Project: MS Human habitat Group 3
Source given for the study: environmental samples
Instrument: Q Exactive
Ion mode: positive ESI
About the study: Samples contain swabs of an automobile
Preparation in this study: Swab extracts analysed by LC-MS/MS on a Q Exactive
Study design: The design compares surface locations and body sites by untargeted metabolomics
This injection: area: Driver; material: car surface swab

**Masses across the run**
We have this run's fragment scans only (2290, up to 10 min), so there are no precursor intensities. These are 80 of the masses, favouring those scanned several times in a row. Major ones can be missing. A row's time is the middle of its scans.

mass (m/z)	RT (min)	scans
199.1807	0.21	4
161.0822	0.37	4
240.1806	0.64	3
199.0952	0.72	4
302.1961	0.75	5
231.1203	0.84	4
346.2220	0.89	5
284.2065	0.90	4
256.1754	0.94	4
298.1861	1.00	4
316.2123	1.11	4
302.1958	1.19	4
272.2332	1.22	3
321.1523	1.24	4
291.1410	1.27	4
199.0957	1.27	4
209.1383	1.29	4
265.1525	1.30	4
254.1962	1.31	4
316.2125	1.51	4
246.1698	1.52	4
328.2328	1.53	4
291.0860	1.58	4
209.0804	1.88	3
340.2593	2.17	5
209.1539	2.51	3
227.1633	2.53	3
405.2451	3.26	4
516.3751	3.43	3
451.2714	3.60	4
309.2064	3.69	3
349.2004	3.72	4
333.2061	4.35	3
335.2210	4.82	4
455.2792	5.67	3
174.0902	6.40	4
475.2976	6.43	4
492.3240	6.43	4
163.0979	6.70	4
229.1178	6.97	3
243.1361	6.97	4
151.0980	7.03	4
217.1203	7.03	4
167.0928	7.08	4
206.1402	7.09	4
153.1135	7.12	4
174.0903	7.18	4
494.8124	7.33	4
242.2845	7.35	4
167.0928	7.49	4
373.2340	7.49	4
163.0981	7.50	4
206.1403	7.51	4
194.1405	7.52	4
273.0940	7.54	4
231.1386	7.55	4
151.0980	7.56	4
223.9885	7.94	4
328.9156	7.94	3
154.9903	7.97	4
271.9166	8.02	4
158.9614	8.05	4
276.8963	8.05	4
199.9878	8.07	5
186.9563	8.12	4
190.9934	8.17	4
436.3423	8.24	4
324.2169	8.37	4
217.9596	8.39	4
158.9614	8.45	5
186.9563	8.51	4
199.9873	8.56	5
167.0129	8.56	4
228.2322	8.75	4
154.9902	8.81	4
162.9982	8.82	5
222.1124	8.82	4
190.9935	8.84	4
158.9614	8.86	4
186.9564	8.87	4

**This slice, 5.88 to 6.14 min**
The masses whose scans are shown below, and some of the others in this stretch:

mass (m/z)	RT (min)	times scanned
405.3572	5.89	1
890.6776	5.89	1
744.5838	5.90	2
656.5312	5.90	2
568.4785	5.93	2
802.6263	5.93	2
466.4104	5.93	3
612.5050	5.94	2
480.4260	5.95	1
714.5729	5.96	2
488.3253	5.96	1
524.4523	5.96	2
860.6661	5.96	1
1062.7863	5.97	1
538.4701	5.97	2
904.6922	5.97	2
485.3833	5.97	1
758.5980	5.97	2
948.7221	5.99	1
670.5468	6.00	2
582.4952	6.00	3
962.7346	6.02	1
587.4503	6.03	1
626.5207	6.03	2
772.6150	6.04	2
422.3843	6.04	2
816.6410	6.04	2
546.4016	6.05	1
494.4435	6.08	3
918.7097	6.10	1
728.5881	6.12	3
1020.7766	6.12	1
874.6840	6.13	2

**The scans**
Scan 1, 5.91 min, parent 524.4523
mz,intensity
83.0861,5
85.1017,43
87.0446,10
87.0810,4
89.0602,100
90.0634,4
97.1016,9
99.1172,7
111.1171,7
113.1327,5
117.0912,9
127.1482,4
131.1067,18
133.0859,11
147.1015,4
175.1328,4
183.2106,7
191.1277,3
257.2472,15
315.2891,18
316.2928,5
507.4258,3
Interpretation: Ion C28H62NO7+, likely [M+NH4]+ of C28H58O7; structure open. Estimated probability 0.97. Class: Organooxygen compounds.
Fragment ions:
- m/z 257.2472 C16H33O2+
- m/z 183.2106 C13H27+
- m/z 175.1328 C9H19O3+
- m/z 131.1067 C7H15O2+
- m/z 117.0912 C6H13O2+
- m/z 113.1327 C8H17+
- m/z 111.1171 C8H15+
- m/z 99.1172 C7H15+
- m/z 97.1016 C7H13+
- m/z 87.0446 C4H7O2+
- m/z 85.1017 C6H13+
- m/z 83.0861 C6H11+

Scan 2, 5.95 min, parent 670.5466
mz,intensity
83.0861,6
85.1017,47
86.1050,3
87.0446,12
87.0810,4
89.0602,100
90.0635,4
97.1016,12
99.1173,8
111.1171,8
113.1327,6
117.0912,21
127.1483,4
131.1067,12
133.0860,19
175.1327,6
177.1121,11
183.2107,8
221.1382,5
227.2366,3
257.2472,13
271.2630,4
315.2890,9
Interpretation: Tentatively CCCCCCCCCCCCCCOCC(C)OCC(C)OCC(C)OCCOCCOCCOCCOCCOCCO or a related isomer (C35H72O10, [M+NH4]+). Estimated probability 0.51. Class: Organooxygen compounds.
Fragment ions:
- m/z 315.2890 C19H39O3+
- m/z 257.2472 C16H33O2+
- m/z 183.2107 C13H27+
- m/z 175.1327 C9H19O3+
- m/z 131.1067 C7H15O2+
- m/z 127.1483 C9H19+
- m/z 117.0912 C6H13O2+
- m/z 113.1327 C8H17+
- m/z 111.1171 C8H15+
- m/z 99.1173 C7H15+
- m/z 97.1016 C7H13+
- m/z 87.0810 C5H11O+
- m/z 87.0446 C4H7O2+
- m/z 85.1017 C6H13+
- m/z 83.0861 C6H11+

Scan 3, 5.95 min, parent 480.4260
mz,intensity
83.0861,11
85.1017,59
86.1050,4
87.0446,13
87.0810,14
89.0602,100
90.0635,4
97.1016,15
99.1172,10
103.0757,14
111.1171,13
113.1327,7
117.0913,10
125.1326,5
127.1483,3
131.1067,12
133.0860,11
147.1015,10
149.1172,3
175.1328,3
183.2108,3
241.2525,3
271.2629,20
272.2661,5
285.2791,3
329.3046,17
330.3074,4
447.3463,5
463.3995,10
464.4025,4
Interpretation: Ion C26H58NO6+, likely [M+NH4]+ of C26H54O6; structure open. Estimated probability 0.86. Class: Organooxygen compounds.
Fragment ions:
- m/z 463.3995 C26H55O6+ loss of NH3
- m/z 147.1015 C7H15O3+
- m/z 131.1067 C7H15O2+
- m/z 125.1326 C9H17+
- m/z 117.0913 C6H13O2+
- m/z 113.1327 C8H17+
- m/z 111.1171 C8H15+
- m/z 103.0757 C5H11O2+
- m/z 99.1172 C7H15+
- m/z 97.1016 C7H13+
- m/z 87.0810 C5H11O+
- m/z 87.0446 C4H7O2+
- m/z 85.1017 C6H13+
- m/z 83.0861 C6H11+
Structure candidates for C26H54O6 [M+NH4]+, most likely first:
- CCCCCCCCCCCCOCCOCC(C)OCC(C)OCC(C)OCC(C)O (in silico): 0.10
- none of these: 0.90

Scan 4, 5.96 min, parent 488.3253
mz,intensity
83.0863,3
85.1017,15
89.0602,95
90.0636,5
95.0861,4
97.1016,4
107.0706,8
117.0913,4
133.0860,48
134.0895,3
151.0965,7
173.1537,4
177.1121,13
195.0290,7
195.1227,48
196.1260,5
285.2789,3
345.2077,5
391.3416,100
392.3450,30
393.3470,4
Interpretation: [M+NH4]+ of C22H46O8S; probably CCCCCCCCCCCCCCOCCOCCOCCOCCOS(=O)(=O)O or a near isomer. Estimated probability 0.73. Class: Organic sulfuric acids and derivatives.
Fragment ions:
- m/z 391.3416 C22H47O5+ loss of H3NO3S
- m/z 195.1227 C8H19O5+
- m/z 177.1121 C8H17O4+
- m/z 151.0965 C6H15O4+
- m/z 117.0913 C6H13O2+
- m/z 107.0706 C4H11O3+
- m/z 89.0602 C4H9O2+
- m/z 85.1017 C6H13+

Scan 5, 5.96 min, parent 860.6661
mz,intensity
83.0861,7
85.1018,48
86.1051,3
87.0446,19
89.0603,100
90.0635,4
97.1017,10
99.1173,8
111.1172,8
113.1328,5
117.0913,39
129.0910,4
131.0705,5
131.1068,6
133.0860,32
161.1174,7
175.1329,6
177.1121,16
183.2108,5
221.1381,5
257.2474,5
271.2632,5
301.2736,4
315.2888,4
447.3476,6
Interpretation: Tentatively CCCCCCCCCCCCCCCCCCOCCOCCOCCOCCOCCOCCOCCOCCOCCOCCOCCOCCOCCO or a related isomer (C44H90O14, [M+NH4]+). Estimated probability 0.52. Class: Organooxygen compounds.
Fragment ions:
- m/z 447.3476 C28H47O4+
- m/z 315.2888 C19H39O3+
- m/z 271.2632 C17H35O2+
- m/z 257.2474 C16H33O2+
- m/z 221.1381 C10H21O5+
- m/z 183.2108 C13H27+
- m/z 177.1121 C8H17O4+
- m/z 175.1329 C9H19O3+
- m/z 161.1174 C8H17O3+
- m/z 131.1068 C7H15O2+
- m/z 131.0705 C6H11O3+
- m/z 129.0910 C7H13O2+
- m/z 117.0913 C6H13O2+
- m/z 113.1328 C8H17+
- m/z 111.1172 C8H15+
- m/z 99.1173 C7H15+
- m/z 97.1017 C7H13+
- m/z 89.0603 C4H9O2+
- m/z 87.0446 C4H7O2+
- m/z 85.1018 C6H13+
- m/z 83.0861 C6H11+

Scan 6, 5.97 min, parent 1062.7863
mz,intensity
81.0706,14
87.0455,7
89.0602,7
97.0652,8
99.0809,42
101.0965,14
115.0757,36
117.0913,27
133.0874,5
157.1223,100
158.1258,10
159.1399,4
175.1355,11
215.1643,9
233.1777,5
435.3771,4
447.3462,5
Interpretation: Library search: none. No confident formula. Low-mass fragments fit 157.1223 C9H17O2+, 117.0913 C6H13O2+, 115.0757 C6H11O2+, 101.0965 C6H13O+, 99.0809 C6H11O+, 97.0652 C6H9O+, 89.0602 C4H9O2+, 81.0706 C6H9+.

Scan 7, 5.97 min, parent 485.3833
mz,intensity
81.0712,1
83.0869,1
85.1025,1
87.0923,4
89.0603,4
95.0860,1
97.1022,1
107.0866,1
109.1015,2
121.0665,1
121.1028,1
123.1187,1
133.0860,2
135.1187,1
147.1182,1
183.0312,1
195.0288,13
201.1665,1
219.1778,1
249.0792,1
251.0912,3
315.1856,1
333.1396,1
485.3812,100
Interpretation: Elutes with scan 3, and the two masses fit one molecule, C26H54O6, as [M+NH4]+ there and [M+Na]+ here. So this ion is probably C26H54NaO6+.

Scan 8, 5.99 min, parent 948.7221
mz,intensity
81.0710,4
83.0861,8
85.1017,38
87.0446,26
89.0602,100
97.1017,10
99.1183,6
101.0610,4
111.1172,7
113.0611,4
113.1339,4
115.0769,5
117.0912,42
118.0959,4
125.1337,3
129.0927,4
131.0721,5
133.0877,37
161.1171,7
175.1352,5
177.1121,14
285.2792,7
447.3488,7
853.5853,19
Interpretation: Ion C48H102NO16+, likely [M+NH4]+ of C48H98O16; structure open. Estimated probability 0.86.
Fragment ions:
- m/z 447.3488 C28H47O4+
- m/z 285.2792 C18H37O2+
- m/z 177.1121 C8H17O4+
- m/z 161.1171 C8H17O3+
- m/z 117.0912 C6H13O2+
- m/z 111.1172 C8H15+
- m/z 97.1017 C7H13+
- m/z 89.0602 C4H9O2+
- m/z 87.0446 C4H7O2+
- m/z 85.1017 C6H13+
- m/z 83.0861 C6H11+
Structure candidates for C48H98O16 [M+NH4]+, most likely first:
- CCCCCCCCCCCCCCCCCCOCCOCCOCCOCCOCCOCCOCCOCCOCCOCCOCCOCCOCCOCCOCCO: 0.48
- none of these: 0.52

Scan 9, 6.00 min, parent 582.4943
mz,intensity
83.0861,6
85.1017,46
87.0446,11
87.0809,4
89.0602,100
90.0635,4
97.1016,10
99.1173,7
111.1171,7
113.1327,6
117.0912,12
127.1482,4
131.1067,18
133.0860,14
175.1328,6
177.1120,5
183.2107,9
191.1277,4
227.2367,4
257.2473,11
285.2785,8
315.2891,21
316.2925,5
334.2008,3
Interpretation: Ion C31H68NO8+, likely [M+NH4]+ of C31H64O8; structure open. Estimated probability 0.93. Class: Organooxygen compounds.
Fragment ions:
- m/z 315.2891 C19H39O3+
- m/z 285.2785 C18H37O2+
- m/z 257.2473 C16H33O2+
- m/z 191.1277 C9H19O4+
- m/z 183.2107 C13H27+
- m/z 175.1328 C9H19O3+
- m/z 131.1067 C7H15O2+
- m/z 117.0912 C6H13O2+
- m/z 113.1327 C8H17+
- m/z 111.1171 C8H15+
- m/z 99.1173 C7H15+
- m/z 97.1016 C7H13+
- m/z 87.0809 C5H11O+
- m/z 87.0446 C4H7O2+
- m/z 85.1017 C6H13+
- m/z 83.0861 C6H11+

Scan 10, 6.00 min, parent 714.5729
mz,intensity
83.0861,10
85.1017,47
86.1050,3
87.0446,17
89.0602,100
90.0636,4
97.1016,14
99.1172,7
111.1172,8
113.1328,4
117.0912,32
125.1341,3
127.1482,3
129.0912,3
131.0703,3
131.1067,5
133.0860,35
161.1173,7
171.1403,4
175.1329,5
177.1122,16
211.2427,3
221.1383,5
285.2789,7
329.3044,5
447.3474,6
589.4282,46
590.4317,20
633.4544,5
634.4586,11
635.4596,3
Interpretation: Ion C37H80NO11+, likely [M+NH4]+ of C37H76O11; structure open. Estimated probability 0.95. Class: Organooxygen compounds.
Fragment ions:
- m/z 329.3044 C20H41O3+
- m/z 285.2789 C18H37O2+
- m/z 175.1329 C9H19O3+
- m/z 161.1173 C8H17O3+
- m/z 131.1067 C7H15O2+
- m/z 117.0912 C6H13O2+
- m/z 113.1328 C8H17+
- m/z 111.1172 C8H15+
- m/z 99.1172 C7H15+
- m/z 97.1016 C7H13+
- m/z 87.0446 C4H7O2+
- m/z 85.1017 C6H13+
- m/z 83.0861 C6H11+
Structure candidates for C37H76O11 [M+NH4]+, most likely first:
- CCCCCCCCCCCCCCOCC(C)OCC(C)OCC(C)OCCOCCOCCOCCOCCOCCOCCO: 0.18
- CCCCCCCCCCCCCOCC(C)OCC(C)OCC(C)OCC(C)OCCOCCOCCOCCOCCOCCO: 0.08
- none of these: 0.74

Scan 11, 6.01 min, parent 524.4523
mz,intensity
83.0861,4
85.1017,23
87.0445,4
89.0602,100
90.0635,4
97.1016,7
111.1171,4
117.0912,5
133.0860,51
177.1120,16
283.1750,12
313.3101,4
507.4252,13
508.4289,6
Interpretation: Tentatively CCCCCCCCCCCCCCCCOCCOCCOCCOCCOCCOCCO or a related isomer (C28H58O7, [M+NH4]+). Estimated probability 0.57. Class: Organooxygen compounds.
Fragment ions:
- m/z 507.4252 C28H59O7+ loss of NH3
- m/z 283.1750 C12H27O7+
- m/z 117.0912 C6H13O2+
- m/z 111.1171 C8H15+
- m/z 97.1016 C7H13+
- m/z 87.0445 C4H7O2+
- m/z 85.1017 C6H13+
- m/z 83.0861 C6H11+

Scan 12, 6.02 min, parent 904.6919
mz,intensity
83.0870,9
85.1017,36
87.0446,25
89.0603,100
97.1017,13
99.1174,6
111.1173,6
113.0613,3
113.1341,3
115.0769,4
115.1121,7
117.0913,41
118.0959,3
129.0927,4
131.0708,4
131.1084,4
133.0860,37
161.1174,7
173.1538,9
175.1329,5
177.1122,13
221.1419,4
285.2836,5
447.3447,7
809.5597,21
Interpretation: Ion C46H98NO15+, likely [M+NH4]+ of C46H94O15; structure open. Estimated probability 0.85. Class: Organooxygen compounds.
Fragment ions:
- m/z 177.1122 C8H17O4+
- m/z 175.1329 C9H19O3+
- m/z 173.1538 C10H21O2+
- m/z 161.1174 C8H17O3+
- m/z 131.0708 C6H11O3+
- m/z 117.0913 C6H13O2+
- m/z 115.1121 C7H15O+
- m/z 111.1173 C8H15+
- m/z 99.1174 C7H15+
- m/z 97.1017 C7H13+
- m/z 89.0603 C4H9O2+
- m/z 87.0446 C4H7O2+
- m/z 85.1017 C6H13+
Structure candidates for C46H94O15 [M+NH4]+, most likely first:
- CCCCCCCCCCCCCCCCCCOCCOCCOCCOCCOCCOCCOCCOCCOCCOCCOCCOCCOCCOCCO: 0.48
- none of these: 0.52

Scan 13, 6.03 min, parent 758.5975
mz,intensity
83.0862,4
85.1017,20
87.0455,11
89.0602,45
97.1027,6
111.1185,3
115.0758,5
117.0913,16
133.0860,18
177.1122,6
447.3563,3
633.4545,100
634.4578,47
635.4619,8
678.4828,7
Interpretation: Composition C39H84NO12+; not identified further. Much of the strong signal is not assigned to this ion.

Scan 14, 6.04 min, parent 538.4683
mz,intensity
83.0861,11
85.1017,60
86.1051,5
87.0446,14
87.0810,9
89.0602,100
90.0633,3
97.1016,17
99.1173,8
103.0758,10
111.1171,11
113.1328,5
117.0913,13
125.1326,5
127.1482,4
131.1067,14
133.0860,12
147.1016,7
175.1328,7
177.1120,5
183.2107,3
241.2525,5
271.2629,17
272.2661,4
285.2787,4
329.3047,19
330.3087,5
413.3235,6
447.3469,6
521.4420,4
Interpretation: Ion C29H64NO7+, likely [M+NH4]+ of C29H60O7; structure open. Estimated probability 0.96. Class: Organooxygen compounds.
Fragment ions:
- m/z 271.2629 C17H35O2+
- m/z 241.2525 C16H33O+
- m/z 175.1328 C9H19O3+
- m/z 147.1016 C7H15O3+
- m/z 131.1067 C7H15O2+
- m/z 127.1482 C9H19+
- m/z 125.1326 C9H17+
- m/z 117.0913 C6H13O2+
- m/z 113.1328 C8H17+
- m/z 111.1171 C8H15+
- m/z 103.0758 C5H11O2+
- m/z 99.1173 C7H15+
- m/z 97.1016 C7H13+
- m/z 87.0810 C5H11O+
- m/z 87.0446 C4H7O2+
- m/z 85.1017 C6H13+
- m/z 83.0861 C6H11+

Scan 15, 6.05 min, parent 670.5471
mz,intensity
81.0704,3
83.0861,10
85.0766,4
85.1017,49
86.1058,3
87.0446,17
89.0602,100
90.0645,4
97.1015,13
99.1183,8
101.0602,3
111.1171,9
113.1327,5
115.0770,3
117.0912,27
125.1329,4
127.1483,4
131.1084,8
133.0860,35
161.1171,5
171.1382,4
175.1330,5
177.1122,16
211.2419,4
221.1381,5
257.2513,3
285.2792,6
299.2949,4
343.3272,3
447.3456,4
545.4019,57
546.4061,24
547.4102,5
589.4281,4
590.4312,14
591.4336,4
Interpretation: Tentatively CCCCCCCCCCCCCCCCCOCCOCCOCCOCCOCCOCCOCCOCCOCCO or a related isomer (C35H72O10, [M+NH4]+). Estimated probability 0.51. Class: Organooxygen compounds.
Fragment ions:
- m/z 285.2792 C18H37O2+
- m/z 211.2419 C15H31+
- m/z 175.1330 C9H19O3+
- m/z 161.1171 C8H17O3+
- m/z 125.1329 C9H17+
- m/z 117.0912 C6H13O2+
- m/z 113.1327 C8H17+
- m/z 111.1171 C8H15+
- m/z 97.1015 C7H13+
- m/z 87.0446 C4H7O2+
- m/z 85.1017 C6H13+
- m/z 83.0861 C6H11+

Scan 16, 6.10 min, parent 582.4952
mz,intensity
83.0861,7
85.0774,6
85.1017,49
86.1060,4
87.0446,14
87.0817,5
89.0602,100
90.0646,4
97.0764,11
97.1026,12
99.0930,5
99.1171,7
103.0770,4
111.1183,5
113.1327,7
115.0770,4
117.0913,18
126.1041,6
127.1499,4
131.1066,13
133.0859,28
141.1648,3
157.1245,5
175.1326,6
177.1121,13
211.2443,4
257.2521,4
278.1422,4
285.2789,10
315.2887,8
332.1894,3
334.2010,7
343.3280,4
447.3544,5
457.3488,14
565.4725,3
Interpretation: Ion C31H68NO8+, likely [M+NH4]+ of C31H64O8; structure open. Estimated probability 0.73.
Fragment ions:
- m/z 315.2887 C19H39O3+
- m/z 285.2789 C18H37O2+
- m/z 175.1326 C9H19O3+
- m/z 131.1066 C7H15O2+
- m/z 117.0913 C6H13O2+
- m/z 113.1327 C8H17+
- m/z 99.1171 C7H15+
- m/z 87.0446 C4H7O2+
- m/z 85.1017 C6H13+
- m/z 83.0861 C6H11+
Structure candidates for C31H64O8 [M+NH4]+, most likely first:
- CCCCCCCCCCCCCCOCCOCCOCCOCCOCCOCCOCCOC(C)C (in silico): 0.09
- CCCCCCCCCCCCCCOCC(C)OCC(C)OCC(C)OCCOCCOCCOCCO: 0.08
- none of these: 0.83

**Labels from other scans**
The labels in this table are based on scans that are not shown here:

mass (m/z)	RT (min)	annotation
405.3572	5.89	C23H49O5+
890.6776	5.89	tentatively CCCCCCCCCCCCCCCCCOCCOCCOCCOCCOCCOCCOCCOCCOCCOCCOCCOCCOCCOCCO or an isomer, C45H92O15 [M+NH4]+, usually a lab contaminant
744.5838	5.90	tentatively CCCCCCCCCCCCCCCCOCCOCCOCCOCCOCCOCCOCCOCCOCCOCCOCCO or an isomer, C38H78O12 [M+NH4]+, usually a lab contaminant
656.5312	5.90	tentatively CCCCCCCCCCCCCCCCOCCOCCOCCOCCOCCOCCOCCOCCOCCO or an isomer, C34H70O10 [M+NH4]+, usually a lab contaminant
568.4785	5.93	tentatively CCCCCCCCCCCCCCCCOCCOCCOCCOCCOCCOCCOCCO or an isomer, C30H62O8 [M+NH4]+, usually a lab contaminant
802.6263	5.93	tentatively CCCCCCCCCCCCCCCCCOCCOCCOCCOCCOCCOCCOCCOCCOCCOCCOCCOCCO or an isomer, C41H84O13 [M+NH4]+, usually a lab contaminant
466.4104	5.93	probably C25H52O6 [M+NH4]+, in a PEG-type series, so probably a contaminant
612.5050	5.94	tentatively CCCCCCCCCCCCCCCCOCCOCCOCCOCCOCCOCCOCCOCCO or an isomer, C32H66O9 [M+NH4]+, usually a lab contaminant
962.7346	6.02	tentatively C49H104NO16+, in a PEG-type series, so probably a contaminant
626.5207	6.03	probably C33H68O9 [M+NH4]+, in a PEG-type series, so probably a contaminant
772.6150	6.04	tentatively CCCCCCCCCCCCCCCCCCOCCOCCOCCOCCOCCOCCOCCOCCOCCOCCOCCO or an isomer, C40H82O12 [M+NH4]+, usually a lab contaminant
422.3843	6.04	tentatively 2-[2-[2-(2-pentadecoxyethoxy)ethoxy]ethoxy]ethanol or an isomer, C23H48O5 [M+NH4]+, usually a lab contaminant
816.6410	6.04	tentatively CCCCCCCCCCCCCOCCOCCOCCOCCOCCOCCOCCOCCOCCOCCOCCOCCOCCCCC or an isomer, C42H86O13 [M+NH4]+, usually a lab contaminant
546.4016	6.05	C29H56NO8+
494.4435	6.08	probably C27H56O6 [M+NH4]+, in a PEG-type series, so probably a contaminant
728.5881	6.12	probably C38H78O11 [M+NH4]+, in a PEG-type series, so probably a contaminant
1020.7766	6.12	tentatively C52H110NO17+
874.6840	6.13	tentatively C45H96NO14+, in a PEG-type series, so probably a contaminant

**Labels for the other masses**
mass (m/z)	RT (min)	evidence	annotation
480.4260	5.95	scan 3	probably C26H54O6 [M+NH4]+, in a PEG-type series, so probably a contaminant
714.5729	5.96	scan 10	probably C37H76O11 [M+NH4]+, in a PEG-type series, so probably a contaminant
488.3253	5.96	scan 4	likely CCCCCCCCCCCCCCOCCOCCOCCOCCOS(=O)(=O)O or an isomer, C22H46O8S [M+NH4]+, usually a lab contaminant
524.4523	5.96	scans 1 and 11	tentatively CCCCCCCCCCCCCCCCOCCOCCOCCOCCOCCOCCO or an isomer, C28H58O7 [M+NH4]+, usually a lab contaminant
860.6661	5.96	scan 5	tentatively CCCCCCCCCCCCCCCCCCOCCOCCOCCOCCOCCOCCOCCOCCOCCOCCOCCOCCOCCO or an isomer, C44H90O14 [M+NH4]+, usually a lab contaminant
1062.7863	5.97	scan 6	unlabelled
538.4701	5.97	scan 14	probably C29H60O7 [M+NH4]+, in a PEG-type series, so probably a contaminant
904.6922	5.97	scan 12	probably C46H94O15 [M+NH4]+, in a PEG-type series, so probably a contaminant
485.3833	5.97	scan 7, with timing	probably [M+Na]+ of the molecule that gives 480.4260 (C26H54O6), in a PEG-type series, so probably a contaminant
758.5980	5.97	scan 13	probably C39H84NO12+ (the spectrum may be mixed), in a PEG-type series, so probably a contaminant
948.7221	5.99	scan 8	probably C48H98O16 [M+NH4]+
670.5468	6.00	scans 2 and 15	tentatively CCCCCCCCCCCCCCOCC(C)OCC(C)OCC(C)OCCOCCOCCOCCOCCOCCO or an isomer, C35H72O10 [M+NH4]+, usually a lab contaminant
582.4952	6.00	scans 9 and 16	probably C31H64O8 [M+NH4]+, in a PEG-type series, so probably a contaminant
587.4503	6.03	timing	probably [M+Na]+ of the molecule that gives 582.4952 (C31H64O8), in a PEG-type series, so probably a contaminant
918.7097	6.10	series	probably a PEG-type polymer or detergent, one of a series with steps of C2H4O

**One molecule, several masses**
- At 5.95 min, 2 masses probably come from one molecule, C26H54O6, in a PEG-type series, so probably a contaminant: 480.4260 [M+NH4]+ and 485.3833 [M+Na]+.
- At 6.00 min, 2 masses probably come from one molecule, C31H64O8, in a PEG-type series, so probably a contaminant: 582.4952 [M+NH4]+ and 587.4503 [M+Na]+.